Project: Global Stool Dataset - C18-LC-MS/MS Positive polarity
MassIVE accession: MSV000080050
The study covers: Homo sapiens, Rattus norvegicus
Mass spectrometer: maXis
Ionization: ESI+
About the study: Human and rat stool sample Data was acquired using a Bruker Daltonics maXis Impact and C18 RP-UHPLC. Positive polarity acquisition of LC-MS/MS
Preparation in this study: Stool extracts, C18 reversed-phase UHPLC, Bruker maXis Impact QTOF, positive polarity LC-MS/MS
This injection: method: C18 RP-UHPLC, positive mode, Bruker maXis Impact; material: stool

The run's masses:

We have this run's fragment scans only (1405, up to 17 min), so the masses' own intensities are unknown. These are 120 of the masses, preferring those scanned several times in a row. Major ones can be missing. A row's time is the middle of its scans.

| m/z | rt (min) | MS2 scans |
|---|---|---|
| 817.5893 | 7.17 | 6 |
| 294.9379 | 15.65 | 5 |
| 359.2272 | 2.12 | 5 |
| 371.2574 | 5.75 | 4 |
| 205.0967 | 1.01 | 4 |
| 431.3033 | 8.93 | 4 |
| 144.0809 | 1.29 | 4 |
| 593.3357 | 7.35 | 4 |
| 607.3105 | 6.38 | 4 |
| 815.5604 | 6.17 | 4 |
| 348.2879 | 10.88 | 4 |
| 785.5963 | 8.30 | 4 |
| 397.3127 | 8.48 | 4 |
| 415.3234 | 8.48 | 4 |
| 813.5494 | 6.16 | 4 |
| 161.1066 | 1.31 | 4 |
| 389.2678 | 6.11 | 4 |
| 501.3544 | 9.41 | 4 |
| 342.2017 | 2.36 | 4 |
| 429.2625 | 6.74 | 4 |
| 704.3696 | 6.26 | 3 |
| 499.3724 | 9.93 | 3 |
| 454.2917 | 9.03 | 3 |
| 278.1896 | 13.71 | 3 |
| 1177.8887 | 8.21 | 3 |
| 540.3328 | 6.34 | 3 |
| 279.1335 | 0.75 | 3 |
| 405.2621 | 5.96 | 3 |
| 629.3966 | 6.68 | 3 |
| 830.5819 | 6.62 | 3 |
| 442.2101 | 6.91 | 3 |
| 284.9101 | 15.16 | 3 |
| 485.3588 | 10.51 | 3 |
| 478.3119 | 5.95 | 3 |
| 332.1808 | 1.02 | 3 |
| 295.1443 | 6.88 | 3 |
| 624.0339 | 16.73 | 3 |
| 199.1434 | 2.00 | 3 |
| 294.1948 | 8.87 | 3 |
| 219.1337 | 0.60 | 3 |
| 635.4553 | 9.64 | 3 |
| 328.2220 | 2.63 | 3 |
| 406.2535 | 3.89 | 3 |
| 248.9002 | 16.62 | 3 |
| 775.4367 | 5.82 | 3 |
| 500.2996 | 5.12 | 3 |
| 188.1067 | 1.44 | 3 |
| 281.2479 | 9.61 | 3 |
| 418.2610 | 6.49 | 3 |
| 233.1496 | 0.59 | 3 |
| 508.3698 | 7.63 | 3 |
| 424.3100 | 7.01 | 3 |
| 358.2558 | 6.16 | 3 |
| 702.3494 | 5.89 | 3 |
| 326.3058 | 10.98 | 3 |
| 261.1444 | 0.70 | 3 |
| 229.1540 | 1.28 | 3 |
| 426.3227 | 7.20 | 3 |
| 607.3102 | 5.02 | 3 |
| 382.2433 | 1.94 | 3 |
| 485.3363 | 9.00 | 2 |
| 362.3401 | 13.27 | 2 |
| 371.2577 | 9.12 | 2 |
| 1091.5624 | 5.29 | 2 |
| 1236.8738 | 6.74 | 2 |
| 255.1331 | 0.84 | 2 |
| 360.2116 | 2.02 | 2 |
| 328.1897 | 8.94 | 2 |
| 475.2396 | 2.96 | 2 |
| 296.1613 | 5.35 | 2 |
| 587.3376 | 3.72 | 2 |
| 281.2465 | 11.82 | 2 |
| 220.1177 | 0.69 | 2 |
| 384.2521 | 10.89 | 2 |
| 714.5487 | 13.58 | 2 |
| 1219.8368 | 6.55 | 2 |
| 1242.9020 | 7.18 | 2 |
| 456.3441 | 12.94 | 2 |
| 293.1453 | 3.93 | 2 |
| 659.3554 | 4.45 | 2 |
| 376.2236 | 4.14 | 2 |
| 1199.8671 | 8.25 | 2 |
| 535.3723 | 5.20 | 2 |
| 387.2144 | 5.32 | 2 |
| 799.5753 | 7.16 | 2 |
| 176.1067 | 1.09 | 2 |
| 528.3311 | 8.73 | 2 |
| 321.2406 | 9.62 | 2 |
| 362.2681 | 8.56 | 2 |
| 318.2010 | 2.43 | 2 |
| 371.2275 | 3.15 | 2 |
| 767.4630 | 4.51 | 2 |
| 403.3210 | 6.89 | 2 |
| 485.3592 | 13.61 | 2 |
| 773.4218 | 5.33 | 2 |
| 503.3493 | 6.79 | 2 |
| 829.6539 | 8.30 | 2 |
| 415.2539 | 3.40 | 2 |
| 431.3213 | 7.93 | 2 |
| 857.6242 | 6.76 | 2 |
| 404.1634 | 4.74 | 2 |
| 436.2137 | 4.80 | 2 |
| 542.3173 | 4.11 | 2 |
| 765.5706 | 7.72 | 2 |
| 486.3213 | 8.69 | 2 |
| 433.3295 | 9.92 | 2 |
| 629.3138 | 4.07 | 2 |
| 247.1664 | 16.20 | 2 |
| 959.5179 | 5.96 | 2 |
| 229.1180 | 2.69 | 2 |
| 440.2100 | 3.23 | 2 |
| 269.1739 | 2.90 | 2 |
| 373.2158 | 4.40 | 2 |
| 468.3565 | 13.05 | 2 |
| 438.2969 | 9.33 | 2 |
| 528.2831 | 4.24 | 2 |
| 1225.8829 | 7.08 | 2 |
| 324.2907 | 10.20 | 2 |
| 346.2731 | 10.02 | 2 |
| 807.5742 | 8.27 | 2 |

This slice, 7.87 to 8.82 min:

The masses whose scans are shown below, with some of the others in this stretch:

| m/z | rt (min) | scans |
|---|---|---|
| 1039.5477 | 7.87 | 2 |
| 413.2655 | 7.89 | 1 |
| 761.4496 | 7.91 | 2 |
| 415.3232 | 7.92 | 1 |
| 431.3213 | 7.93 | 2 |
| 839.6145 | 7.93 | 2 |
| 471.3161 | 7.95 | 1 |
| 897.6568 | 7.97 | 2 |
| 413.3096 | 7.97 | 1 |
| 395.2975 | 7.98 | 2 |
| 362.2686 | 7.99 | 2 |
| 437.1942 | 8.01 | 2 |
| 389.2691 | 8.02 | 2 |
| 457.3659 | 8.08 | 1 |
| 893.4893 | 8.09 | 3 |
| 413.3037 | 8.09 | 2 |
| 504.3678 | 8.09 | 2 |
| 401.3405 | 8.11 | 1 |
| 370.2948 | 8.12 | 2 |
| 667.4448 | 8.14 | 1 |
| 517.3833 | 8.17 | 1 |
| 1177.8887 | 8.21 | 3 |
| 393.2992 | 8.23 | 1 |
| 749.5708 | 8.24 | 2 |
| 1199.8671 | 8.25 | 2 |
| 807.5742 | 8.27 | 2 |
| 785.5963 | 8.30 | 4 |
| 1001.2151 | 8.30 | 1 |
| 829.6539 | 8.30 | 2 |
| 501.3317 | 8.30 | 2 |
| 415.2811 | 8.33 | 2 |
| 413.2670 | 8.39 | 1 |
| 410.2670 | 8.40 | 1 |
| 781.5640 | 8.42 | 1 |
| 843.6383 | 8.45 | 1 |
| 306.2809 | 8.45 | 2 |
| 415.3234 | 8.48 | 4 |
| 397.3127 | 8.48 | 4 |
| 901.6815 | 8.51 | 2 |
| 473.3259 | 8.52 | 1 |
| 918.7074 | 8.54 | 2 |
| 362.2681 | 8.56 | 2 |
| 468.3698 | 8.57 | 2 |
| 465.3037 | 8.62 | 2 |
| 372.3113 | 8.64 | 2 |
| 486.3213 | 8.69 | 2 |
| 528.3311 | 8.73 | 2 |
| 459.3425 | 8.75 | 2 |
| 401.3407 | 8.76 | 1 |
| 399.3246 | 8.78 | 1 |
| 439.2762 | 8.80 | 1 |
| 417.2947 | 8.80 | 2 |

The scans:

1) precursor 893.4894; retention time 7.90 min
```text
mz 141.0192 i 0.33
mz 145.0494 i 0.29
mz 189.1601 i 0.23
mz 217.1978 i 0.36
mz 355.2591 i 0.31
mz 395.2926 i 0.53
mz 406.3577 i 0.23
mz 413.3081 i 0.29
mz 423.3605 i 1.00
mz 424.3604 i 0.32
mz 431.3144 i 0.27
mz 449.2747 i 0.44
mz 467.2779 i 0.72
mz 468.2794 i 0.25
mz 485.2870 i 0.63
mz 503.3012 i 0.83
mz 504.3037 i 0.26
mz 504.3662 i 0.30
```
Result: Ion formula probably C47H73O16+. Estimated probability 0.58.

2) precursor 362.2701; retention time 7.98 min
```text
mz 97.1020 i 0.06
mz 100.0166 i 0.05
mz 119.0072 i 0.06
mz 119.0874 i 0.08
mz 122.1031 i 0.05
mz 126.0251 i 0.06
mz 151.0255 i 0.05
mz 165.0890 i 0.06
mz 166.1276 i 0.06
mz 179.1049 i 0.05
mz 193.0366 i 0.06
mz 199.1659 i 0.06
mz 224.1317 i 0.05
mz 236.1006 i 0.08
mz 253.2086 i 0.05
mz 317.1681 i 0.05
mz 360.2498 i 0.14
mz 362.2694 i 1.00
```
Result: Ion formula probably C22H36NO3+.

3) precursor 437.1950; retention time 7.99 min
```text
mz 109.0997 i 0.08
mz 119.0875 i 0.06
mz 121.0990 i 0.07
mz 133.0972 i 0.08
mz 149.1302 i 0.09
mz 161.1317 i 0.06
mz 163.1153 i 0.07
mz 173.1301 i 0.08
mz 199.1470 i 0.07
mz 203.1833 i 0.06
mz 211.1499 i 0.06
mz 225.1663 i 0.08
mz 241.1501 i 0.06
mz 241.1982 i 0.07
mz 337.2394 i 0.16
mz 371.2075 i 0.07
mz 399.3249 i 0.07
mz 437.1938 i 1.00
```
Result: Ion formula probably C24H30NaO6+. A better scan would help confirm this.

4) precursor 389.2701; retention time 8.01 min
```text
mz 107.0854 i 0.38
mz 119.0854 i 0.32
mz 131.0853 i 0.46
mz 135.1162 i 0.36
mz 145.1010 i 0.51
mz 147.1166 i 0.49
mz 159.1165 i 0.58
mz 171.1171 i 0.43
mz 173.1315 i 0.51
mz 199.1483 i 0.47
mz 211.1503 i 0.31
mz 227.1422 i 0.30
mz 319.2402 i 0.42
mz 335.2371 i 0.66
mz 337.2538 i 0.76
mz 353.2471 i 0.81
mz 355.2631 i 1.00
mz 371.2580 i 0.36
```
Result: Composition C24H37O4+; not identified further. Estimated probability 0.91. Class: Steroids and steroid derivatives.
Structure candidates, most likely first:
3,6-Diketocholanic acid, CC(CCC(=O)O)C1CCC2C3CC(=O)C4CC(=O)CCC4(C)C3CCC12C as [M+H]+: 0.06
3,7-Diketocholanic acid, CC(CCC(=O)O)C1CCC2C3C(=O)CC4CC(=O)CCC4(C)C3CCC12C as [M+H]+: 0.06
CC(CCC(=O)O)C1CCC2C3C(=O)C(O)C4CC(O)CCC4(C)C3CCC12C as [M+H-H2O]+: 0.05
CC(CCC(=O)OO)C1CCC2C3C(O)CC4CC(O)CCC4(C)C3CC(O)C12C as [M+H-2H2O]+: 0.04
none of these: 0.79

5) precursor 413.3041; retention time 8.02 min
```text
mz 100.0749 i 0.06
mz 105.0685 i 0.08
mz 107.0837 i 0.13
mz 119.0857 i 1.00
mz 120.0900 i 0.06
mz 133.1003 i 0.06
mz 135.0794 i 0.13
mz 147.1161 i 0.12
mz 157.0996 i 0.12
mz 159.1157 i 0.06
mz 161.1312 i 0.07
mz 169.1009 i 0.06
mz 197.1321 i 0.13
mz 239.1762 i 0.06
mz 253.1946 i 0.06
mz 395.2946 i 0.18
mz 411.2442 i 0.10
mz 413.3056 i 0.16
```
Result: Ion formula probably C27H41O3+. Estimated probability 0.66.
Structure candidates for C27H40O3 [M+H]+, most likely first:
Calcipotriol, C=C1C(=CC=C2CCCC3(C)C2CCC3C(C)C=CC(O)C2CC2)CC(O)CC1O: 0.27
C=C1C(=CC=C2CCCC3(C)C2CCC3C(C)CC#CC(C)(C)O)CC(O)CC1O: 0.07
C=C1C(=CC=C2CCCC3(C)C2CCC3C(C)C=C=CC(C)(C)O)CC(O)CC1O: 0.05
none of these: 0.61

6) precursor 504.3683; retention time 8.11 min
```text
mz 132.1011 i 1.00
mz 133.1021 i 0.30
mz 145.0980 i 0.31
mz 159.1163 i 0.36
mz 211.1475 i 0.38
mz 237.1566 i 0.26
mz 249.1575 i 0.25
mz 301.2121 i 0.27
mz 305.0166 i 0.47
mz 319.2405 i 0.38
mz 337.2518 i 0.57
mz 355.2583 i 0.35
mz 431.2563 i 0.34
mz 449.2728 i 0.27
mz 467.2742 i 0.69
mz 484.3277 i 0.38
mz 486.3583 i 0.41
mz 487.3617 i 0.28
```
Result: Composition C30H50NO5+; not identified further. Estimated probability 0.98. Class: Steroids and steroid derivatives.

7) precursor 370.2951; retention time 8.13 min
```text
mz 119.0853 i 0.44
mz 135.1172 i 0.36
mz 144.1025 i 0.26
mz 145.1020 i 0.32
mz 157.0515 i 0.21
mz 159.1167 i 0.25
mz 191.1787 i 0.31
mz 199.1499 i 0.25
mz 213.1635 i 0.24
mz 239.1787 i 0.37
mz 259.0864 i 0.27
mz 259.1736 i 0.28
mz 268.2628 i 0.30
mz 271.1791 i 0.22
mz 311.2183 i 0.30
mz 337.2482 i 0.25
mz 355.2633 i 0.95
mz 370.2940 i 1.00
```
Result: Composition C21H40NO4+; not identified further. A better scan would help confirm this.

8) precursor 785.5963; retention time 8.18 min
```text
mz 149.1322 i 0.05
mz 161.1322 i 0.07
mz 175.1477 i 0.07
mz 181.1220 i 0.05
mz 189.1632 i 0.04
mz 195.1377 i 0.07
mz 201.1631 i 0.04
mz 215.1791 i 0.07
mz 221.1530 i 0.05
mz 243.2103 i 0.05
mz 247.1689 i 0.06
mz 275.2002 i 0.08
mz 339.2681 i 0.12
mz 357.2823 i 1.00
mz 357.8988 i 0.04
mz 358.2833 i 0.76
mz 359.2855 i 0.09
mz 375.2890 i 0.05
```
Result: Composition C48H81O8+; not identified further.

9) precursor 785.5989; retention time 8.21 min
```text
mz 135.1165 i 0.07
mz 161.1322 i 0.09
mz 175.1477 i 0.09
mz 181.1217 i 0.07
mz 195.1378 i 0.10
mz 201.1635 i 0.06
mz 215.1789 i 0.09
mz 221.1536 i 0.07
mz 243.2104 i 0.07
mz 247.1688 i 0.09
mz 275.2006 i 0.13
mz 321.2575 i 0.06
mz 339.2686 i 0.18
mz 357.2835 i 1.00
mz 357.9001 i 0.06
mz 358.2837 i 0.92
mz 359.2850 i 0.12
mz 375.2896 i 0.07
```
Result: Composition C48H81O8+; not identified further. Estimated probability 1.00. Class: Steroids and steroid derivatives.

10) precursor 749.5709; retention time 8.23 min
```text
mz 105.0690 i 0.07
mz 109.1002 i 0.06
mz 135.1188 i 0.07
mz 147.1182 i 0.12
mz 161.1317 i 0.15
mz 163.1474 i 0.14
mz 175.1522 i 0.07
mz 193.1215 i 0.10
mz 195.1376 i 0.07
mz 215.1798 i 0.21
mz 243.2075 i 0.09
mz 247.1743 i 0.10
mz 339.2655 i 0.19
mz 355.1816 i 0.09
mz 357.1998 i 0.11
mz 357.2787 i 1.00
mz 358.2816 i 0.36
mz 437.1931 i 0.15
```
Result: Ion formula probably C48H77O6+. A better scan would help confirm this. Estimated probability 0.73.

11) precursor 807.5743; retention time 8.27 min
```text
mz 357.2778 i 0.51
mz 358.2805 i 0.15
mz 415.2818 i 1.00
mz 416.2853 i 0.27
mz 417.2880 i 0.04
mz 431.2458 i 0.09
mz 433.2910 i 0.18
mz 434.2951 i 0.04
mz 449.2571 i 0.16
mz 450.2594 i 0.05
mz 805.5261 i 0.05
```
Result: Composition C48H80NaO8+; not identified further. Estimated probability 1.00. Class: Steroids and steroid derivatives.

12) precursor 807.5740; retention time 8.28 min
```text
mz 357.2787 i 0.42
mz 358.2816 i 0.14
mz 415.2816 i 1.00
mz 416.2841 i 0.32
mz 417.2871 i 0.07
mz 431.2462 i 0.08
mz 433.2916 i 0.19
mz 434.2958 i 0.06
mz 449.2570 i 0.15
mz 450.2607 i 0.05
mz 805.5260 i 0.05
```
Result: Composition C48H80NaO8+; not identified further. Estimated probability 1.00. Class: Steroids and steroid derivatives.

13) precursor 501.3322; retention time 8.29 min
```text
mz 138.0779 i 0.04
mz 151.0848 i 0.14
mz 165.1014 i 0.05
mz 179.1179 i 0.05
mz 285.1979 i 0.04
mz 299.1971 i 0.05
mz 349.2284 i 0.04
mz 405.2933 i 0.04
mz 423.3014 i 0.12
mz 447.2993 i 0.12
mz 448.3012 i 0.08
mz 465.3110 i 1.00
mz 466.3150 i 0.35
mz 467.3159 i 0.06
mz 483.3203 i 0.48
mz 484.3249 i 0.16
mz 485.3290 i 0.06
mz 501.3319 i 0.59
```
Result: Likely formula C29H44N2O5 ([M+H]+, ion C29H45N2O5+). Estimated probability 0.75. Class: Steroids and steroid derivatives.

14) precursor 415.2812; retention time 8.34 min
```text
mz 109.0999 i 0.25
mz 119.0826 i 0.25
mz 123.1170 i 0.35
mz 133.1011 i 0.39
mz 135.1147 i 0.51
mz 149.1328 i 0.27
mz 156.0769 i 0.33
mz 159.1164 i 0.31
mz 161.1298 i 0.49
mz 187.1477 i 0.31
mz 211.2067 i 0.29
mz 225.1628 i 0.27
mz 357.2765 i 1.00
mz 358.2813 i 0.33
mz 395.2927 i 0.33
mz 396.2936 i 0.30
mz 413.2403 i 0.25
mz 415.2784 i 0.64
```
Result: [M+Na]+ of C24H40O4; a weak lead is ChenoDeoxyCholic acid, CC(CCC(=O)O)C1CCC2C3C(O)CC4CC(O)CCC4(C)C3CCC12C or something close to it. Estimated probability 0.58. Class: Steroids and steroid derivatives.
Structure candidates for C24H40O4 [M+Na]+, most likely first:
ChenoDeoxyCholic acid, CC(CCC(=O)O)C1CCC2C3C(O)CC4CC(O)CCC4(C)C3CCC12C: 0.22
3beta,4beta-Dihydroxy-5beta-cholan-24-oic acid, CC(CCC(=O)O)C1CCC2C3CCC4C(O)C(O)CCC4(C)C3CCC12C: 0.03
Hyodeoxycholic acid, CC(CCC(=O)O)C1CCC2C3CC(O)C4CC(O)CCC4(C)C3CCC12C: 0.03
none of these: 0.72

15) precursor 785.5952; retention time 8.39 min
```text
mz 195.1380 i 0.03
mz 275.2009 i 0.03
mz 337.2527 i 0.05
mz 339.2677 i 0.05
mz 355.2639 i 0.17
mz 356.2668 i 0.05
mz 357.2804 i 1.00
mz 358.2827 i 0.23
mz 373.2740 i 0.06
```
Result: Comes out with scan 14, and the two masses fit one molecule, C24H40O4, as [M+Na]+ there and [2M+H]+ here. That would make the ion C48H81O8+.

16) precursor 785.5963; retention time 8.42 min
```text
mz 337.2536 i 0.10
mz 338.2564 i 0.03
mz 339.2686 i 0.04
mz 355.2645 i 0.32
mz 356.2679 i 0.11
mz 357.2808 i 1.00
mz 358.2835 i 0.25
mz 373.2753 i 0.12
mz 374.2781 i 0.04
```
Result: Elutes with scan 14, and together they fit one molecule, C24H40O4, as [M+Na]+ there and [2M+H]+ here. That would make the ion C48H81O8+.

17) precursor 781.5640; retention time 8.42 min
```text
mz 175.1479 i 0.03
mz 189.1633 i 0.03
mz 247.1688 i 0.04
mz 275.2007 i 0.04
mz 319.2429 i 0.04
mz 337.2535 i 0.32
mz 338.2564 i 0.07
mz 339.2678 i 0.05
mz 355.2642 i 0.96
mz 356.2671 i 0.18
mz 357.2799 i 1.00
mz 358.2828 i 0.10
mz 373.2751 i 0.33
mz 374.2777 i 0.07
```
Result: Composition C48H77O8+; not identified further. Estimated probability 0.98. Class: Steroids and steroid derivatives.

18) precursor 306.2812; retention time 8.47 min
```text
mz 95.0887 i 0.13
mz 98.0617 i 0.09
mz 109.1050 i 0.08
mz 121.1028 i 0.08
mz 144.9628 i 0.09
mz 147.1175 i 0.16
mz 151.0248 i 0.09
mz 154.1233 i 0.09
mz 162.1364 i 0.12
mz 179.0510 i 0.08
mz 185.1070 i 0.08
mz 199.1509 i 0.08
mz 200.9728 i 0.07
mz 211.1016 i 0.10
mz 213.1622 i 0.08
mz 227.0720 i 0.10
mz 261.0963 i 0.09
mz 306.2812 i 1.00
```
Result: Ion formula probably C20H36NO+. A better scan would help confirm this.

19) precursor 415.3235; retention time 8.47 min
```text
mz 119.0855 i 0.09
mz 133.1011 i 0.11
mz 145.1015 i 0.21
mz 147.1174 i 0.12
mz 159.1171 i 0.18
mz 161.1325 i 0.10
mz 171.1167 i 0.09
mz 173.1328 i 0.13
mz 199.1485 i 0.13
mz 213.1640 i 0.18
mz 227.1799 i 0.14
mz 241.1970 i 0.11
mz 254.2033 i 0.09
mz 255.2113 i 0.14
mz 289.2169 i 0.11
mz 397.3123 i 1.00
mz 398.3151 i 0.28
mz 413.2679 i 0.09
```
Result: Likely trihydroxycholestanoic acid, CC(CCCC(C)C1CCC2C3C(O)CC4CC(O)CCC4(C)C3CC(O)C12C)C(=O)O or a close isomer (C27H46O5, [M+H-2H2O]+). Estimated probability 0.84. Class: Steroids and steroid derivatives.
Structure candidates for C27H46O5 [M+H-2H2O]+, most likely first:
trihydroxycholestanoic acid, CC(CCCC(C)C1CCC2C3C(O)CC4CC(O)CCC4(C)C3CC(O)C12C)C(=O)O: 0.21
CC(CCCC(C)C1CC(O)C2C3C(O)CC4CC(O)CCC4(C)C3CCC12C)C(=O)O: 0.06
CCC1C(O)C2C(CC(O)C3(C)C(C(C)CC(C)C(=O)O)CCC23)C2(C)CCC(O)CC12: 0.04
none of these: 0.69

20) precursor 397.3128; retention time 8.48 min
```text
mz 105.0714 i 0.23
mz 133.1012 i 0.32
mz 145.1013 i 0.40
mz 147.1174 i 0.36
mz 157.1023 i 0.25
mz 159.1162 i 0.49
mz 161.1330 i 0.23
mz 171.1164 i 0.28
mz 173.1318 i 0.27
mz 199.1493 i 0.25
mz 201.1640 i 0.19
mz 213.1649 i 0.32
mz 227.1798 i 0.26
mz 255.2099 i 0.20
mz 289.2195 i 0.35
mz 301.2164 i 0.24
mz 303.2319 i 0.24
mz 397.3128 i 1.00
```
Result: Likely formula C27H44O4 ([M+H-2H2O]+, ion C27H41O2+). Estimated probability 0.77. Class: Steroids and steroid derivatives.

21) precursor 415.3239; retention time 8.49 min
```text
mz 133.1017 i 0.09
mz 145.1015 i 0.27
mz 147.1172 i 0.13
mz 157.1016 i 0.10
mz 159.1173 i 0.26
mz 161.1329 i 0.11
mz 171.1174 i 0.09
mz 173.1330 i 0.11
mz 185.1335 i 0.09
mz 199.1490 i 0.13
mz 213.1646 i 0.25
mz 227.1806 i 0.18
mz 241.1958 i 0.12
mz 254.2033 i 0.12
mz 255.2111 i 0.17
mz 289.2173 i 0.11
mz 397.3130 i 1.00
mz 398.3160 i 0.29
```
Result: Comes out with scan 20, and together they fit one molecule, C27H44O4, as [M+H-2H2O]+ there and [M+H-H2O]+ here. Without that clue: Likely trihydroxycholestanoic acid, CC(CCCC(C)C1CCC2C3C(O)CC4CC(O)CCC4(C)C3CC(O)C12C)C(=O)O or a close isomer (C27H46O5, [M+H-2H2O]+). Estimated probability 0.84. Class: Steroids and steroid derivatives.
Structure candidates for C27H46O5 [M+H-2H2O]+, most likely first:
trihydroxycholestanoic acid, CC(CCCC(C)C1CCC2C3C(O)CC4CC(O)CCC4(C)C3CC(O)C12C)C(=O)O: 0.21
CC(CCCC(C)C1CC(O)C2C3C(O)CC4CC(O)CCC4(C)C3CCC12C)C(=O)O: 0.06
CCC1C(O)C2C(CC(O)C3(C)C(C(C)CC(C)C(=O)O)CCC23)C2(C)CCC(O)CC12: 0.04
none of these: 0.69

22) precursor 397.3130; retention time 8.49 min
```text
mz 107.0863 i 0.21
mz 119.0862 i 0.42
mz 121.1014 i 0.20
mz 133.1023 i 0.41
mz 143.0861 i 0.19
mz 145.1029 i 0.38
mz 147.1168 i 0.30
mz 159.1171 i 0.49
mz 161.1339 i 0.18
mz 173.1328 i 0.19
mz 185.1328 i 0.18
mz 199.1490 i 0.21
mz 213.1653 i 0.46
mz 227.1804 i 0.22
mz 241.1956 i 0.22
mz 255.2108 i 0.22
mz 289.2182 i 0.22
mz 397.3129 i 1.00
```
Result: Likely formula C27H44O4 ([M+H-2H2O]+, ion C27H41O2+). Estimated probability 0.77. Class: Steroids and steroid derivatives.

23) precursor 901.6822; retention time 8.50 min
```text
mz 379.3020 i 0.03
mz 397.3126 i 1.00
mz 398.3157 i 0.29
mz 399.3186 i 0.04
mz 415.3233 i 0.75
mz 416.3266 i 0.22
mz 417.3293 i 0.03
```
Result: Comes out with scan 19, and together they fit one molecule, C27H46O5, as [M+H-2H2O]+ there and [2M+H]+ here. So this ion is probably C54H93O10+.

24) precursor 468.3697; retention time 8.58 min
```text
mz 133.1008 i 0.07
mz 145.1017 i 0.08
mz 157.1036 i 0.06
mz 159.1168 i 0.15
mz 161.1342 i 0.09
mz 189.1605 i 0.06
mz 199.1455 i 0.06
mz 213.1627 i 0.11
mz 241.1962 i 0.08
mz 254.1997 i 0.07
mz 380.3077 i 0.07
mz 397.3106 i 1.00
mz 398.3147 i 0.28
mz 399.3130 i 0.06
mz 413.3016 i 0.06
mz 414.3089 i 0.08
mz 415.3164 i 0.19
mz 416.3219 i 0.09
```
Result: Likely trihydroxycholestanoic acid, CC(CCCC(C)C1CCC2C3C(O)CC4CC(O)CCC4(C)C3CC(O)C12C)C(=O)O (C27H46O5, [M+NH4]+). Estimated probability 0.73. Class: Steroids and steroid derivatives.
Structure candidates for C27H46O5 [M+NH4]+, most likely first:
trihydroxycholestanoic acid, CC(CCCC(C)C1CCC2C3C(O)CC4CC(O)CCC4(C)C3CC(O)C12C)C(=O)O: 0.73
CC(CCCC(C)C1CC(O)C2C3C(O)CC4CC(O)CCC4(C)C3CCC12C)C(=O)O: 0.03
none of these: 0.24

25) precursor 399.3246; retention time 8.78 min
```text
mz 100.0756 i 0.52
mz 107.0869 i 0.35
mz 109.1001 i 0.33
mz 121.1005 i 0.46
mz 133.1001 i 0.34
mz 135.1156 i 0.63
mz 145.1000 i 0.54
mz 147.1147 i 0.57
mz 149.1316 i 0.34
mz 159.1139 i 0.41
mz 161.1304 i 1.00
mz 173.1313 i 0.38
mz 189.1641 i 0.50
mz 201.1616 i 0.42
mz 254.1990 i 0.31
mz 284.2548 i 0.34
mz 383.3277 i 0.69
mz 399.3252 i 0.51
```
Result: Composition C27H43O2+; not identified further. Estimated probability 1.00. Class: Steroids and steroid derivatives.
Structure candidates, most likely first:
3beta,7beta-Dihydroxy-5beta-cholestan-26-oic acid, CC(CCCC(C)C1CCC2C3C(O)CC4CC(O)CCC4(C)C3CCC12C)C(=O)O as [M+H-2H2O]+: 0.09
3-hydroxy-5-cholestenoic acid, CC(CCCC(C)C1CCC2C3CC=C4CC(O)CCC4(C)C3CCC12C)C(=O)O as [M+H-H2O]+: 0.09
none of these: 0.82

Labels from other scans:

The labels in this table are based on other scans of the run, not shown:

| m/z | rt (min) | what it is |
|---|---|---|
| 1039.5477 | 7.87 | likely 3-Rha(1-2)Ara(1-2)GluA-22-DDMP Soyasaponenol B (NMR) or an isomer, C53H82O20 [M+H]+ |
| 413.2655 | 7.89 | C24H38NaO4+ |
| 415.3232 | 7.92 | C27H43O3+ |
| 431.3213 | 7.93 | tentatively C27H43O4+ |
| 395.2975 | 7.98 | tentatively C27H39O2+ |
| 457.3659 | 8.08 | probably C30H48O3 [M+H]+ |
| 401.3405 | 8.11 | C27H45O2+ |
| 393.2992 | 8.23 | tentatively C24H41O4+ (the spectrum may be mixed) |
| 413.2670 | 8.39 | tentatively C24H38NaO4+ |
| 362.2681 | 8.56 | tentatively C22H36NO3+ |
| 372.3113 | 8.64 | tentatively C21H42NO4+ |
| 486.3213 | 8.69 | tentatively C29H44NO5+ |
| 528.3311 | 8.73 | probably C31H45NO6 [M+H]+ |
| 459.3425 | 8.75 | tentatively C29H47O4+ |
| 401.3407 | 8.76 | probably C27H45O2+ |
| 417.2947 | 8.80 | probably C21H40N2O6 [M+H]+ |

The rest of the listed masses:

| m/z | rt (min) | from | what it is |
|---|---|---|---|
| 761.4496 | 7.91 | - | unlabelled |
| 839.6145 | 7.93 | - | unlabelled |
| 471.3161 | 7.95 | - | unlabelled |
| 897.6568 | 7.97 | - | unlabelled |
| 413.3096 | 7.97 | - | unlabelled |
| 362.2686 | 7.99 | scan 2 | tentatively C22H36NO3+ |
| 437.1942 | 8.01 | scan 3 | tentatively C24H30NaO6+ |
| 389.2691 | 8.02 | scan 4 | C24H37O4+ |
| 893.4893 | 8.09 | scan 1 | tentatively C47H73O16+ |
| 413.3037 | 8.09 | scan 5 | tentatively C27H41O3+ |
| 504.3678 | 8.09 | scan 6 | C30H50NO5+ |
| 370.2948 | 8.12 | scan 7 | probably C21H40NO4+ |
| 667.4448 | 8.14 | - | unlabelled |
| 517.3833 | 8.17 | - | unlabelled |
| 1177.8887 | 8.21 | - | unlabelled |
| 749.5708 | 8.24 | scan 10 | tentatively C48H77O6+ |
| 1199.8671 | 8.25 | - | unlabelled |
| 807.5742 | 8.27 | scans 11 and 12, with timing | probably [2M+Na]+ of the molecule that gives 415.2811 (tentatively ChenoDeoxyCholic acid or an isomer) |
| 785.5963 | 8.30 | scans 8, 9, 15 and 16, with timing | probably [2M+H]+ of the molecule that gives 415.2811 (tentatively ChenoDeoxyCholic acid or an isomer) |
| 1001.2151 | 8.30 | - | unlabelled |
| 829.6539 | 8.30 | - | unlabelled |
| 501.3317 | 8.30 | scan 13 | probably C29H44N2O5 [M+H]+ |
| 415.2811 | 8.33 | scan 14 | tentatively ChenoDeoxyCholic acid or an isomer, C24H40O4 [M+Na]+ |
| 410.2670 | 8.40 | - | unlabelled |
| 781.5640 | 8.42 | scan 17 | C48H77O8+ |
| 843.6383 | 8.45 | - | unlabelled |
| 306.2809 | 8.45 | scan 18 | tentatively C20H36NO+ |
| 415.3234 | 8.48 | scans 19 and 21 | likely trihydroxycholestanoic acid or an isomer, C27H46O5 [M+H-2H2O]+ |
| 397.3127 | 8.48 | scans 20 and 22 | probably C27H44O4 [M+H-2H2O]+ |
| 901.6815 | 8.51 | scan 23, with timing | probably [2M+H]+ of the molecule that gives 468.3698 (likely trihydroxycholestanoic acid) |
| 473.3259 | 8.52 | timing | probably [M+Na]+ of the molecule that gives 468.3698 (likely trihydroxycholestanoic acid) |
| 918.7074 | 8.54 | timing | probably [2M+NH4]+ of the molecule that gives 468.3698 (likely trihydroxycholestanoic acid) |
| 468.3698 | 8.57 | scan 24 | likely trihydroxycholestanoic acid, C27H46O5 [M+NH4]+ |
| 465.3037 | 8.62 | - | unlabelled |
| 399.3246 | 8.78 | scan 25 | C27H43O2+ |
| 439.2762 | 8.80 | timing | probably [M+Na]+ of the molecule that gives 417.2947 (C21H40N2O6) |

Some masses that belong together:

- At 8.33 min, 3 masses probably come from one molecule, tentatively ChenoDeoxyCholic acid or an isomer (C24H40O4): 415.2811 [M+Na]+, 785.5963 [2M+H]+ and 807.5742 [2M+Na]+.
- At 8.57 min, 4 masses probably come from one molecule, likely trihydroxycholestanoic acid (C27H46O5): 468.3698 [M+NH4]+, 473.3259 [M+Na]+, 901.6815 [2M+H]+ and 918.7074 [2M+NH4]+.
- At 8.80 min, 2 masses probably come from one molecule, C21H40N2O6: 417.2947 [M+H]+ and 439.2762 [M+Na]+.